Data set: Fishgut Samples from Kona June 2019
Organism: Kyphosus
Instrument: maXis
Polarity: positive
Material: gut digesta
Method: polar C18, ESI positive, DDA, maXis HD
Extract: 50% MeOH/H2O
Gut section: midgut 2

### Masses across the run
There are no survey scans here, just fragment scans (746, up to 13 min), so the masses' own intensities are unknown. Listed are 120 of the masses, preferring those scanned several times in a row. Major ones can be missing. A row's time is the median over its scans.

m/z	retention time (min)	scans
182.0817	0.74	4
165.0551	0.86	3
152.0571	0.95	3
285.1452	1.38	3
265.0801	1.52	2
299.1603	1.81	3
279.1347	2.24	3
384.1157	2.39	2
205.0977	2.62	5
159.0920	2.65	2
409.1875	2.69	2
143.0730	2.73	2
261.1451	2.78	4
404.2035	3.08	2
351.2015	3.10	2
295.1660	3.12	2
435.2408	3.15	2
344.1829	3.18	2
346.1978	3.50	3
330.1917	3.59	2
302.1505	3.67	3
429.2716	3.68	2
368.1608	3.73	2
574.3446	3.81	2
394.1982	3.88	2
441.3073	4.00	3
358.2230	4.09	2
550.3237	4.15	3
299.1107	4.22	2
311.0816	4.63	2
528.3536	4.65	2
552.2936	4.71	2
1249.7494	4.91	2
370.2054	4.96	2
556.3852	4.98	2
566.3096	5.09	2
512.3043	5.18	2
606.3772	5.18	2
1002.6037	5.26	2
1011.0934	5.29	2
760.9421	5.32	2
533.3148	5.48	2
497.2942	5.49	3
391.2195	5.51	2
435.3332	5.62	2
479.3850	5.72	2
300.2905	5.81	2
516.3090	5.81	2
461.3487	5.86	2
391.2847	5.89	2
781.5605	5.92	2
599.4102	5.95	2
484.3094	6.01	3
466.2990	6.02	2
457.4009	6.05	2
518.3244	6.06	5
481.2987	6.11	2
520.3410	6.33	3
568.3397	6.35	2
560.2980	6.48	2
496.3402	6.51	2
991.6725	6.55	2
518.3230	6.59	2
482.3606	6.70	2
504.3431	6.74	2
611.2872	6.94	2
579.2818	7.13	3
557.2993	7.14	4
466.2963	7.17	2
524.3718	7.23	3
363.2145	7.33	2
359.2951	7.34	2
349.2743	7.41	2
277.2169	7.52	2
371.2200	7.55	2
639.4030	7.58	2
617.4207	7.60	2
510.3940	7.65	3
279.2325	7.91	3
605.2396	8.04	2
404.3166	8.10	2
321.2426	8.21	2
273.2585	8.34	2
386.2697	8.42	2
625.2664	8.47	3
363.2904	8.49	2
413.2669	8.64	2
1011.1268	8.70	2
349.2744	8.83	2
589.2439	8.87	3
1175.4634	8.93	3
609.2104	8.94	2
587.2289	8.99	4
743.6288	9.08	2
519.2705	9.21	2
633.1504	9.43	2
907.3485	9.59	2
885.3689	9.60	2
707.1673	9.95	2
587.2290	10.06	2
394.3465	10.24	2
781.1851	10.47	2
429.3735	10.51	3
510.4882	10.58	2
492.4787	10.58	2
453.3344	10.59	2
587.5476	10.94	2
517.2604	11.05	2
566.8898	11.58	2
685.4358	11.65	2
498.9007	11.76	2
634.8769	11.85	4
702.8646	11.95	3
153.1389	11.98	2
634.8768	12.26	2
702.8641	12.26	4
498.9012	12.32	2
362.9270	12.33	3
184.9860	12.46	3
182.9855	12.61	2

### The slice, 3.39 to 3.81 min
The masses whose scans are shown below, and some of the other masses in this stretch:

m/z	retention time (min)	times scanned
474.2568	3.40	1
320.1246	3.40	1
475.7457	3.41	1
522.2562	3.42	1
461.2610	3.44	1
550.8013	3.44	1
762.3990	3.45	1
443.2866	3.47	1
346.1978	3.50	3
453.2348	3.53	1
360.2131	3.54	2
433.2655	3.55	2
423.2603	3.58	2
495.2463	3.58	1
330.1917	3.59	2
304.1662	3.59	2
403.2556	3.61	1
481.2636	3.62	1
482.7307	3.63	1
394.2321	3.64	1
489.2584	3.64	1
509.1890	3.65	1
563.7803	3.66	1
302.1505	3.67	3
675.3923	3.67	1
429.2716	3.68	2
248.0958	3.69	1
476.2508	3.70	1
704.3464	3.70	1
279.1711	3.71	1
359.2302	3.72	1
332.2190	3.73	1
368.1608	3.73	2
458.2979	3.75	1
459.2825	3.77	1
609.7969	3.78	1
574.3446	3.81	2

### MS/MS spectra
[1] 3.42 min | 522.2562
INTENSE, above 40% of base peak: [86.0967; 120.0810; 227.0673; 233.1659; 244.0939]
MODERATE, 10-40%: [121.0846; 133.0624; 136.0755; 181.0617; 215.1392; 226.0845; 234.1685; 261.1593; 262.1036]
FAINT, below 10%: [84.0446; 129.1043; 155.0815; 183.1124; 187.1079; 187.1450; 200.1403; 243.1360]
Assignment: Fragments with one fitting formula: 120.0810 C8H10N+, 86.0967 C5H12N+, 84.0446 C4H6NO+. No formula scored well. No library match.

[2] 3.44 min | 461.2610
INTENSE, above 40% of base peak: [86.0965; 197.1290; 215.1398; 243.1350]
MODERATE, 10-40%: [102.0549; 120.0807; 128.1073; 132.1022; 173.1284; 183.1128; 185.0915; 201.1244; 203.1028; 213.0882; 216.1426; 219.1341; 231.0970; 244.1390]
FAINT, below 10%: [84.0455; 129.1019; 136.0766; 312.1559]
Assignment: Ion C20H37N4O8+, likely [M+H]+ of C20H36N4O8; structure open. This scan alone may not settle the call.
Fragment ions: 84.0455 = C4H6NO+; 86.0965 = C5H12N+; 102.0549 = C4H8NO2+; 120.0807 = C8H10N+; 128.1073 = C7H14NO+; 129.1019 = C6H13N2O+; 132.1022 = C6H14NO2+; 136.0766 = C8H10NO+; 173.1284 = C8H17N2O2+; 183.1128 = C9H15N2O2+; 185.0915 = C8H13N2O3+; 197.1290 = C10H17N2O2+; 201.1244 = C9H17N2O3+; 203.1028 = C8H15N2O4+; 213.0882 = C9H13N2O4+; 215.1398 = C10H19N2O3+; 219.1341 = C9H19N2O4+; 231.0970 = C9H15N2O5+; 243.1350 = C11H19N2O4+; 312.1559 = C14H22N3O5+
Chance of each structure for C20H36N4O8 [M+H]+: CC(C)CC(NC(=O)C(CCC(=O)O)NC(=O)C(NC(=O)C(N)C(C)C)C(C)O)C(=O)O (in silico) (8%); CCC(C)C(NC(=O)C(CCC(=O)O)NC(=O)C(NC(=O)C(N)C(C)C)C(C)O)C(=O)O (in silico) (6%); other (86%)

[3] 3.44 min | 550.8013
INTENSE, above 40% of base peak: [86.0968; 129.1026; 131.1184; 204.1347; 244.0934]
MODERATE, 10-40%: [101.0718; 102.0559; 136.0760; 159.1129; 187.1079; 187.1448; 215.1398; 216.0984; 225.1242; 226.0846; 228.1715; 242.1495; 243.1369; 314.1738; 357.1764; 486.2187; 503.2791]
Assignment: Fragments with one fitting formula: 136.0760 C8H10NO+, 131.1184 C6H15N2O+, 129.1026 C6H13N2O+, 102.0559 C4H8NO2+, 101.0718 C4H9N2O+, 86.0968 C5H12N+. No formula scored well. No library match.

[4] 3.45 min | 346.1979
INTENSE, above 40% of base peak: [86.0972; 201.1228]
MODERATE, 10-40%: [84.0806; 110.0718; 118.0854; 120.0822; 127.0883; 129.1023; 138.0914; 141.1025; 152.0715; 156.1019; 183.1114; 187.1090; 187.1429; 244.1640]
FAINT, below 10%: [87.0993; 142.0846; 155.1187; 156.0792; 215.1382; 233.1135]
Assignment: Ion C15H28N3O6+, likely [M+H]+ of C15H27N3O6; structure open. This scan alone may not settle the call.
Fragment ions: 84.0806 = C5H10N+; 86.0972 = C5H12N+; 110.0718 = C5H8N3+; 129.1023 = C6H13N2O+; 138.0914 = C8H12NO+; 141.1025 = C7H13N2O+; 152.0715 = C8H10NO2+; 155.1187 = C8H15N2O+; 156.1019 = C8H14NO2+; 187.1090 = C8H15N2O3+; 201.1228 = C9H17N2O3+; 215.1382 = C10H19N2O3+; 233.1135 = C9H17N2O5+

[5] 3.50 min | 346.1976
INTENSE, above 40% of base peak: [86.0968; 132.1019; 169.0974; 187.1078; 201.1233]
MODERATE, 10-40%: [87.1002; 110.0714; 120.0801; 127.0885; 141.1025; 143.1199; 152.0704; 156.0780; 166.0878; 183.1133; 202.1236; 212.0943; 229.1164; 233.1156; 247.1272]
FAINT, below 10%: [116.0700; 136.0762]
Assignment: Ion C15H28N3O6+, likely [M+H]+ of C15H27N3O6; structure open.
Fragment ions: 86.0968 = C5H12N+; 110.0714 = C5H8N3+; 116.0700 = C5H10NO2+; 120.0801 = C8H10N+; 132.1019 = C6H14NO2+; 136.0762 = C8H10NO+; 141.1025 = C7H13N2O+; 152.0704 = C8H10NO2+; 169.0974 = C8H13N2O2+; 183.1133 = C9H15N2O2+; 187.1078 = C8H15N2O3+; 201.1233 = C9H17N2O3+; 212.0943 = C13H12N2O+•; 233.1156 = C12H15N3O2+•
Chance of each structure for C15H27N3O6 [M+H]+: Val-Asp-Leu, CC(C)CC(NC(=O)C(CC(=O)O)NC(=O)C(N)C(C)C)C(=O)O (11%); other (89%)

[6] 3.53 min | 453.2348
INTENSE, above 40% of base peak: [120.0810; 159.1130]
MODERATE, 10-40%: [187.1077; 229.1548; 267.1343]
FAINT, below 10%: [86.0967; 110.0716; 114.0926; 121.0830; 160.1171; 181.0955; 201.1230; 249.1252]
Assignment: Ion C21H33N4O7+, likely [M+H]+ of C21H32N4O7; structure open.
Fragment ions: 86.0967 = C5H12N+; 110.0716 = C5H8N3+; 120.0810 = C8H10N+; 159.1130 = C7H15N2O2+; 187.1077 = C8H15N2O3+; 201.1230 = C9H17N2O3+; 229.1548 = C11H21N2O3+; 267.1343 = C13H19N2O4+
Chance of each structure for C21H32N4O7 [M+H]+: CC(C)C(NC(=O)C(N)CO)C(=O)NC(Cc1ccccc1)C(=O)NC(C(=O)O)C(C)O (in silico) (13%); other (87%)

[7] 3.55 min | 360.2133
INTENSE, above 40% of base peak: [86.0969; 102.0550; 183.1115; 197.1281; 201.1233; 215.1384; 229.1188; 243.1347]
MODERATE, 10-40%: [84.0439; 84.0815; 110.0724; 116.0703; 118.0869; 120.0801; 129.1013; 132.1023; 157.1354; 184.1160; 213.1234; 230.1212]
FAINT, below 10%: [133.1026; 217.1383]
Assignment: Ion C16H30N3O6+, likely [M+H]+ of C16H29N3O6; structure open.
Fragment ions: 84.0439 = C4H6NO+; 84.0815 = C5H10N+; 86.0969 = C5H12N+; 102.0550 = C4H8NO2+; 116.0703 = C5H10NO2+; 118.0869 = C5H12NO2+; 120.0801 = C8H10N+; 132.1023 = C6H14NO2+; 197.1281 = C10H17N2O2+; 201.1233 = C9H17N2O3+; 213.1234 = C10H17N2O3+; 215.1384 = C10H19N2O3+; 229.1188 = C10H17N2O4+; 243.1347 = C11H19N2O4+

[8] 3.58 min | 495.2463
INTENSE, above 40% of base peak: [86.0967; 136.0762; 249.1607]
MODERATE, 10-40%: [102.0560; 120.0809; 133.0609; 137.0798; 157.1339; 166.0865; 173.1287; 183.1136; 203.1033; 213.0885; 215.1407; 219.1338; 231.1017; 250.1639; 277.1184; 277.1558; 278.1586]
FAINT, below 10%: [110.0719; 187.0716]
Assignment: Best ion formula, uncertain: C23H35N4O8+.
Fragment ions: 86.0967 = C5H12N+; 102.0560 = C4H8NO2+; 110.0719 = C5H8N3+; 120.0809 = C8H10N+; 133.0609 = C4H9N2O3+; 136.0762 = C8H10NO+; 157.1339 = C8H17N2O+; 166.0865 = C9H12NO2+; 173.1287 = C8H17N2O2+; 183.1136 = C9H15N2O2+; 187.0716 = C7H11N2O4+; 203.1033 = C8H15N2O4+; 213.0885 = C9H13N2O4+; 219.1338 = C9H19N2O4+; 231.1017 = C14H15O3+; 249.1607 = C14H21N2O2+; 277.1184 = C14H17N2O4+; 277.1558 = C15H21N2O3+

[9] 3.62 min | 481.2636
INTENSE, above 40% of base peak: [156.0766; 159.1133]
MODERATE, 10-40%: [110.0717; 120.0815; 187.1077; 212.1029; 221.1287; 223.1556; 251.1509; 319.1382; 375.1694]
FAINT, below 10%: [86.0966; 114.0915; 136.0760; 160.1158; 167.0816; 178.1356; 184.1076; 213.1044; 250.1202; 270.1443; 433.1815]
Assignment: Fragments with one fitting formula: 159.1133 C7H15N2O2+, 156.0766 C6H10N3O2+, 136.0760 C8H10NO+, 120.0815 C8H10N+, 114.0915 C6H12NO+, 86.0966 C5H12N+. No formula scored well. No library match.

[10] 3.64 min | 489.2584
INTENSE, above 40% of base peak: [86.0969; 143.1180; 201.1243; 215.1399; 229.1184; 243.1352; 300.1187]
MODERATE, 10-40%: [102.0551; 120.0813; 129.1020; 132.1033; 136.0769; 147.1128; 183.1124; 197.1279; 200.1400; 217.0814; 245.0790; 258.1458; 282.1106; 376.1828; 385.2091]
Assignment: Fragments with one fitting formula: 147.1128 C6H15N2O2+, 120.0813 C8H10N+, 102.0551 C4H8NO2+, 86.0969 C5H12N+. No formula scored well. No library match.

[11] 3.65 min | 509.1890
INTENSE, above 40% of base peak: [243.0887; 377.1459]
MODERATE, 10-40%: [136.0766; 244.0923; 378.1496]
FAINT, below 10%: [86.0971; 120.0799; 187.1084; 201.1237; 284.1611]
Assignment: Ion C22H29N4O10+, likely [M+H]+ of C22H28N4O10; structure open. Class: Pteridines and derivatives.
Fragment ions: 86.0971 = C5H12N+; 136.0766 = C8H10NO+; 187.1084 = C8H15N2O3+; 201.1237 = C9H17N2O3+; 243.0887 = C12H11N4O2+; 284.1611 = C13H22N3O4+; 377.1459 = C17H21N4O6+
Chance of each structure for C22H28N4O10 [M+H]+: Lampteroflavin, Cc1cc2nc3c(=O)[nH]c(=O)nc-3n(CC(O)C(O)C(O)COC3OC(CO)C(O)C3O)c2cc1C (19%); Cc1cc2nc3c(=O)n(C4OC(CO)C(O)C4O)c(=O)nc-3n(CC(O)C(O)C(O)CO)c2cc1C (in silico) (15%); other (66%)

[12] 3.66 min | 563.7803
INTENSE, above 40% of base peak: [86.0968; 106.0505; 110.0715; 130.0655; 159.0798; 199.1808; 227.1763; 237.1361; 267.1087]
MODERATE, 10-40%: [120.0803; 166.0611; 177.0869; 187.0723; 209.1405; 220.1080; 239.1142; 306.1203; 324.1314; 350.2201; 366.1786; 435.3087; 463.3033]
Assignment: Fragments with one fitting formula: 130.0655 C9H8N+, 120.0803 C8H10N+, 106.0505 C3H8NO3+, 86.0968 C5H12N+. No formula scored well. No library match.

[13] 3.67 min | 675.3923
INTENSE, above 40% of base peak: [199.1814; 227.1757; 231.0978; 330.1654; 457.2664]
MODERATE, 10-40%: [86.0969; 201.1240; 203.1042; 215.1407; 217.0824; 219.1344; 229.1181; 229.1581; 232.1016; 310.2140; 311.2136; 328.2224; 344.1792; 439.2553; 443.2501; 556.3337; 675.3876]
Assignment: Ion C30H55N6O11+, likely [M+H]+ of C30H54N6O11; structure open.
Fragment ions: 86.0969 = C5H12N+; 199.1814 = C11H23N2O+; 201.1240 = C9H17N2O3+; 203.1042 = C9H11N6+; 217.0824 = C8H13N2O5+; 227.1757 = C12H23N2O2+; 229.1181 = C10H17N2O4+; 229.1581 = C16H21O+; 231.0978 = C9H15N2O5+; 310.2140 = C16H28N3O3+; 311.2136 = C20H27N2O+; 344.1792 = C10H26N5O8+; 556.3337 = C26H46N5O8+; 675.3876 = precursor

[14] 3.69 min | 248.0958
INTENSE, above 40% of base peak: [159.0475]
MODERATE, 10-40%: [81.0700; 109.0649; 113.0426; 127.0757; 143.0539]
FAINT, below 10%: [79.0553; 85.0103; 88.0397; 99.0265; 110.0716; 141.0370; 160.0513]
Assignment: Best ion formula, uncertain: C10H18NO4S+. Class: Carboxylic acids and derivatives.
Fragment ions: 79.0553 = C6H7+; 81.0700 = C6H9+; 85.0103 = C4H5S+; 88.0397 = C3H6NO2+; 99.0265 = C5H7S+; 109.0649 = C7H9O+; 113.0426 = C6H9S+; 127.0757 = C7H11O2+; 141.0370 = C7H9OS+; 159.0475 = C7H11O2S+ (loss of C3H7NO2)

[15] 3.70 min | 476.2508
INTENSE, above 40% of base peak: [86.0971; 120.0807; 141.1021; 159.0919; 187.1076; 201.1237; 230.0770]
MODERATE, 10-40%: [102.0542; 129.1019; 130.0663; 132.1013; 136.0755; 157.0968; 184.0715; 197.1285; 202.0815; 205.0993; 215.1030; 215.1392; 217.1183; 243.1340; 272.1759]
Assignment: Fragments with one fitting formula: 159.0919 C10H11N2+, 120.0807 C8H10N+, 86.0971 C5H12N+. Ranked ion formulas (unconfirmed): C23H34N5O6+, score 0.11. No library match.

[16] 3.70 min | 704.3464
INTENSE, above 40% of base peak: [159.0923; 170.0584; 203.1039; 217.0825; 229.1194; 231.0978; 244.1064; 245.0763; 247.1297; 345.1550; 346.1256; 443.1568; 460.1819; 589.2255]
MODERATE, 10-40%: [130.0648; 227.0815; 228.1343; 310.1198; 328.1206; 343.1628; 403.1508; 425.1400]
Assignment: Fragments with one fitting formula: 159.0923 C10H11N2+, 130.0648 C9H8N+. No formula scored well. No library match.

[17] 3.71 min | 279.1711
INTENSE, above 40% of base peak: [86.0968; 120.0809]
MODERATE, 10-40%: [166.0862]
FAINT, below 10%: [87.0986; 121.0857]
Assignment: C15H22N2O3, seen as [M+H]+. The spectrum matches H-Leu-Phe-OH, CC(C)CC(N)C(=O)NC(Cc1ccccc1)C(=O)O (MSI level 2). Stereochemistry is not determined. Belongs to Organic acids and derivatives / Carboxylic acids and derivatives.
Fragment ions: 86.0968 = C5H12N+; 120.0809 = C8H10N+; 166.0862 = C9H12NO2+

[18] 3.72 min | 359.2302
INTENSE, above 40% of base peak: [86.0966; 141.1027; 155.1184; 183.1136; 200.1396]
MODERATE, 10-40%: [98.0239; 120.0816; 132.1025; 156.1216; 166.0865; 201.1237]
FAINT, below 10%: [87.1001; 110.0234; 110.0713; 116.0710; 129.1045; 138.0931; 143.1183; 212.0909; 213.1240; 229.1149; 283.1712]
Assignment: Tentatively Asn-Ile-Leu, CCC(C)C(NC(=O)C(N)CC(N)=O)C(=O)NC(CC(C)C)C(=O)O or a related isomer (C16H30N4O5, [M+H]+). Class: Polypeptides.
Fragment ions: 86.0966 = C5H12N+; 98.0239 = C4H4NO2+; 110.0234 = C5H4NO2+; 110.0713 = C5H8N3+; 116.0710 = C5H10NO2+; 120.0816 = C8H10N+; 132.1025 = C6H14NO2+; 141.1027 = C7H13N2O+; 143.1183 = C7H15N2O+; 155.1184 = C8H15N2O+; 166.0865 = C9H12NO2+; 183.1136 = C9H15N2O2+; 200.1396 = C9H18N3O2+; 201.1237 = C9H17N2O3+; 213.1240 = C10H17N2O3+

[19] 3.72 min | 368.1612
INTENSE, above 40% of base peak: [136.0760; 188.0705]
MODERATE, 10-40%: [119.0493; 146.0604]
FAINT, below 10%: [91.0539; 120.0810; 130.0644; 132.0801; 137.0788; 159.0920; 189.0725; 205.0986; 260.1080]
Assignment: [M+H]+ of C20H21N3O4; probably YW dipeptide, NC(Cc1ccc(O)cc1)C(=O)NC(Cc1c[nH]c2ccccc12)C(=O)O or a near isomer. Class: Carboxylic acids and derivatives.
Fragment ions: 91.0539 = C7H7+; 119.0493 = C8H7O+; 120.0810 = C8H10N+; 130.0644 = C9H8N+; 132.0801 = C9H10N+; 136.0760 = C8H10NO+; 146.0604 = C9H8NO+; 159.0920 = C10H11N2+; 188.0705 = C11H10NO2+; 205.0986 = C11H13N2O2+; 260.1080 = C18H14NO+

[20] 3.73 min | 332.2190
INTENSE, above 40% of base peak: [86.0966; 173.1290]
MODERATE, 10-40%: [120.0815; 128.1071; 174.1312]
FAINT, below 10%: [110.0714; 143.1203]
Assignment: Ion C15H30N3O5+, likely [M+H]+ of C15H29N3O5; structure open. Class: Carboxylic acids and derivatives.
Fragment ions: 86.0966 = C5H12N+; 110.0714 = C5H8N3+; 120.0815 = C8H10N+; 128.1071 = C7H14NO+; 173.1290 = C8H17N2O2+
Chance of each structure for C15H29N3O5 [M+H]+: Ser-Ile-Ile, CCC(C)C(NC(=O)C(NC(=O)C(N)CO)C(C)CC)C(=O)O (16%); Ser-Ile-Leu, CCC(C)C(NC(=O)C(N)CO)C(=O)NC(CC(C)C)C(=O)O (10%); Ser-Leu-Leu, CC(C)CC(NC(=O)C(CC(C)C)NC(=O)C(N)CO)C(=O)O (4%); Ser-Leu-Ile, CCC(C)C(NC(=O)C(CC(C)C)NC(=O)C(N)CO)C(=O)O (4%); other (66%)

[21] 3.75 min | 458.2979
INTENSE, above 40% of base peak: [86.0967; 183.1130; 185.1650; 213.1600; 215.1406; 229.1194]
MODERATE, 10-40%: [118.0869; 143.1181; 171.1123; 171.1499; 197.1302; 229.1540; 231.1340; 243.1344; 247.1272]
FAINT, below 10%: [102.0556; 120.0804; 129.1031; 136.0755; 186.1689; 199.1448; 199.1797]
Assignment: Best ion formula, uncertain: C21H40N5O6+.
Fragment ions: 86.0967 = C5H12N+; 102.0556 = C4H8NO2+; 118.0869 = C5H12NO2+; 120.0804 = C8H10N+; 129.1031 = C6H13N2O+; 136.0755 = C8H10NO+; 143.1181 = C7H15N2O+; 171.1123 = C8H15N2O2+; 171.1499 = C9H19N2O+; 183.1130 = C9H15N2O2+; 185.1650 = C10H21N2O+; 199.1448 = C10H19N2O2+; 213.1600 = C11H21N2O2+; 229.1194 = C10H17N2O4+; 231.1340 = C10H19N2O4+; 243.1344 = C11H19N2O4+

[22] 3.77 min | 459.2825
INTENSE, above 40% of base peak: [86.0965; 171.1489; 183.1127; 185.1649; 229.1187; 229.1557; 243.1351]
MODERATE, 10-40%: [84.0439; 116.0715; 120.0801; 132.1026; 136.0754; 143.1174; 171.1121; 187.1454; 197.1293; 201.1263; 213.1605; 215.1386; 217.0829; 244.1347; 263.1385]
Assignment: Ion C21H39N4O7+, likely [M+H]+ of C21H38N4O7; structure open.
Fragment ions: 84.0439 = C4H6NO+; 86.0965 = C5H12N+; 116.0715 = C5H10NO2+; 120.0801 = C8H10N+; 132.1026 = C6H14NO2+; 136.0754 = C8H10NO+; 143.1174 = C7H15N2O+; 171.1121 = C8H15N2O2+; 171.1489 = C9H19N2O+; 183.1127 = C9H15N2O2+; 185.1649 = C10H21N2O+; 197.1293 = C10H17N2O2+; 201.1263 = C12H15N3+•; 213.1605 = C11H21N2O2+; 215.1386 = C10H19N2O3+; 217.0829 = C8H13N2O5+; 229.1187 = C10H17N2O4+; 229.1557 = C11H21N2O3+; 243.1351 = C11H19N2O4+; 244.1347 = C15H18NO2+
Chance of each structure for C21H38N4O7 [M+H]+: CC(C)CC(NC(=O)C(CCC(=O)O)NC(=O)C(NC(=O)C(N)C(C)C)C(C)C)C(=O)O (in silico) (8%); CCC(C)C(NC(=O)C(CCC(=O)O)NC(=O)C(NC(=O)C(N)C(C)C)C(C)C)C(=O)O (in silico) (3%); other (89%)

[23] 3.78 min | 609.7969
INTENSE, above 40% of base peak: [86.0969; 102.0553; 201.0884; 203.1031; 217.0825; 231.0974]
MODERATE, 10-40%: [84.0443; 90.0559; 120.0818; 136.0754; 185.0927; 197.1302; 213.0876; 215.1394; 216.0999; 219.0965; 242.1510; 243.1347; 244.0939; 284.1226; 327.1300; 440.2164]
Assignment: Fragments with one fitting formula: 120.0818 C8H10N+, 102.0553 C4H8NO2+, 90.0559 C3H8NO2+, 86.0969 C5H12N+, 84.0443 C4H6NO+. No formula scored well. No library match.

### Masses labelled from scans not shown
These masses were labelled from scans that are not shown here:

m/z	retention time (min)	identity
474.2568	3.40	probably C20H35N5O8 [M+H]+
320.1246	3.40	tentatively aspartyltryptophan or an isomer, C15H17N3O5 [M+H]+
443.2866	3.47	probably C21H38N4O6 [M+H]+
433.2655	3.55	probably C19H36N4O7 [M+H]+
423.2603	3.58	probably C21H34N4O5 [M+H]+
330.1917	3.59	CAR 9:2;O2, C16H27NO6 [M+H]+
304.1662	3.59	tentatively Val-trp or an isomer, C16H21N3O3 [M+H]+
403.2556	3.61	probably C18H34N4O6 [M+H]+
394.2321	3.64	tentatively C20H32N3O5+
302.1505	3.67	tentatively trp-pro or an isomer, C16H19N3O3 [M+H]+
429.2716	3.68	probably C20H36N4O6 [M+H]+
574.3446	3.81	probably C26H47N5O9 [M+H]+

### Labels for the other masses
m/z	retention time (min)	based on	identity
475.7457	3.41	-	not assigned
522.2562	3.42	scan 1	not assigned
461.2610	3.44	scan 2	probably C20H36N4O8 [M+H]+
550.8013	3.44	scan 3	not assigned
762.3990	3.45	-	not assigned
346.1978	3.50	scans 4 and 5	probably C15H27N3O6 [M+H]+
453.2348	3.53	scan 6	probably C21H32N4O7 [M+H]+
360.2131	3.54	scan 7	probably C16H29N3O6 [M+H]+
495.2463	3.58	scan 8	tentatively C23H35N4O8+
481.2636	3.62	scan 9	not assigned
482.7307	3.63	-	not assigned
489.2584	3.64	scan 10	not assigned
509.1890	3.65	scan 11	probably C22H28N4O10 [M+H]+
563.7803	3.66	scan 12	not assigned
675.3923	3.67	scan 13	probably C30H54N6O11 [M+H]+
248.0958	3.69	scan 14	tentatively C10H18NO4S+
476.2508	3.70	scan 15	not assigned
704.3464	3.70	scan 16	not assigned
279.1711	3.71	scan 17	putatively H-Leu-Phe-OH or an isomer, C15H22N2O3 [M+H]+
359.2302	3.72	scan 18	tentatively Asn-Ile-Leu or an isomer, C16H30N4O5 [M+H]+
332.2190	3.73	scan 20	probably C15H29N3O5 [M+H]+
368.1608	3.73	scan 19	likely YW dipeptide or an isomer, C20H21N3O4 [M+H]+
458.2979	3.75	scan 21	tentatively C21H40N5O6+
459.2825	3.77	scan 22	probably C21H38N4O7 [M+H]+
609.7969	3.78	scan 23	not assigned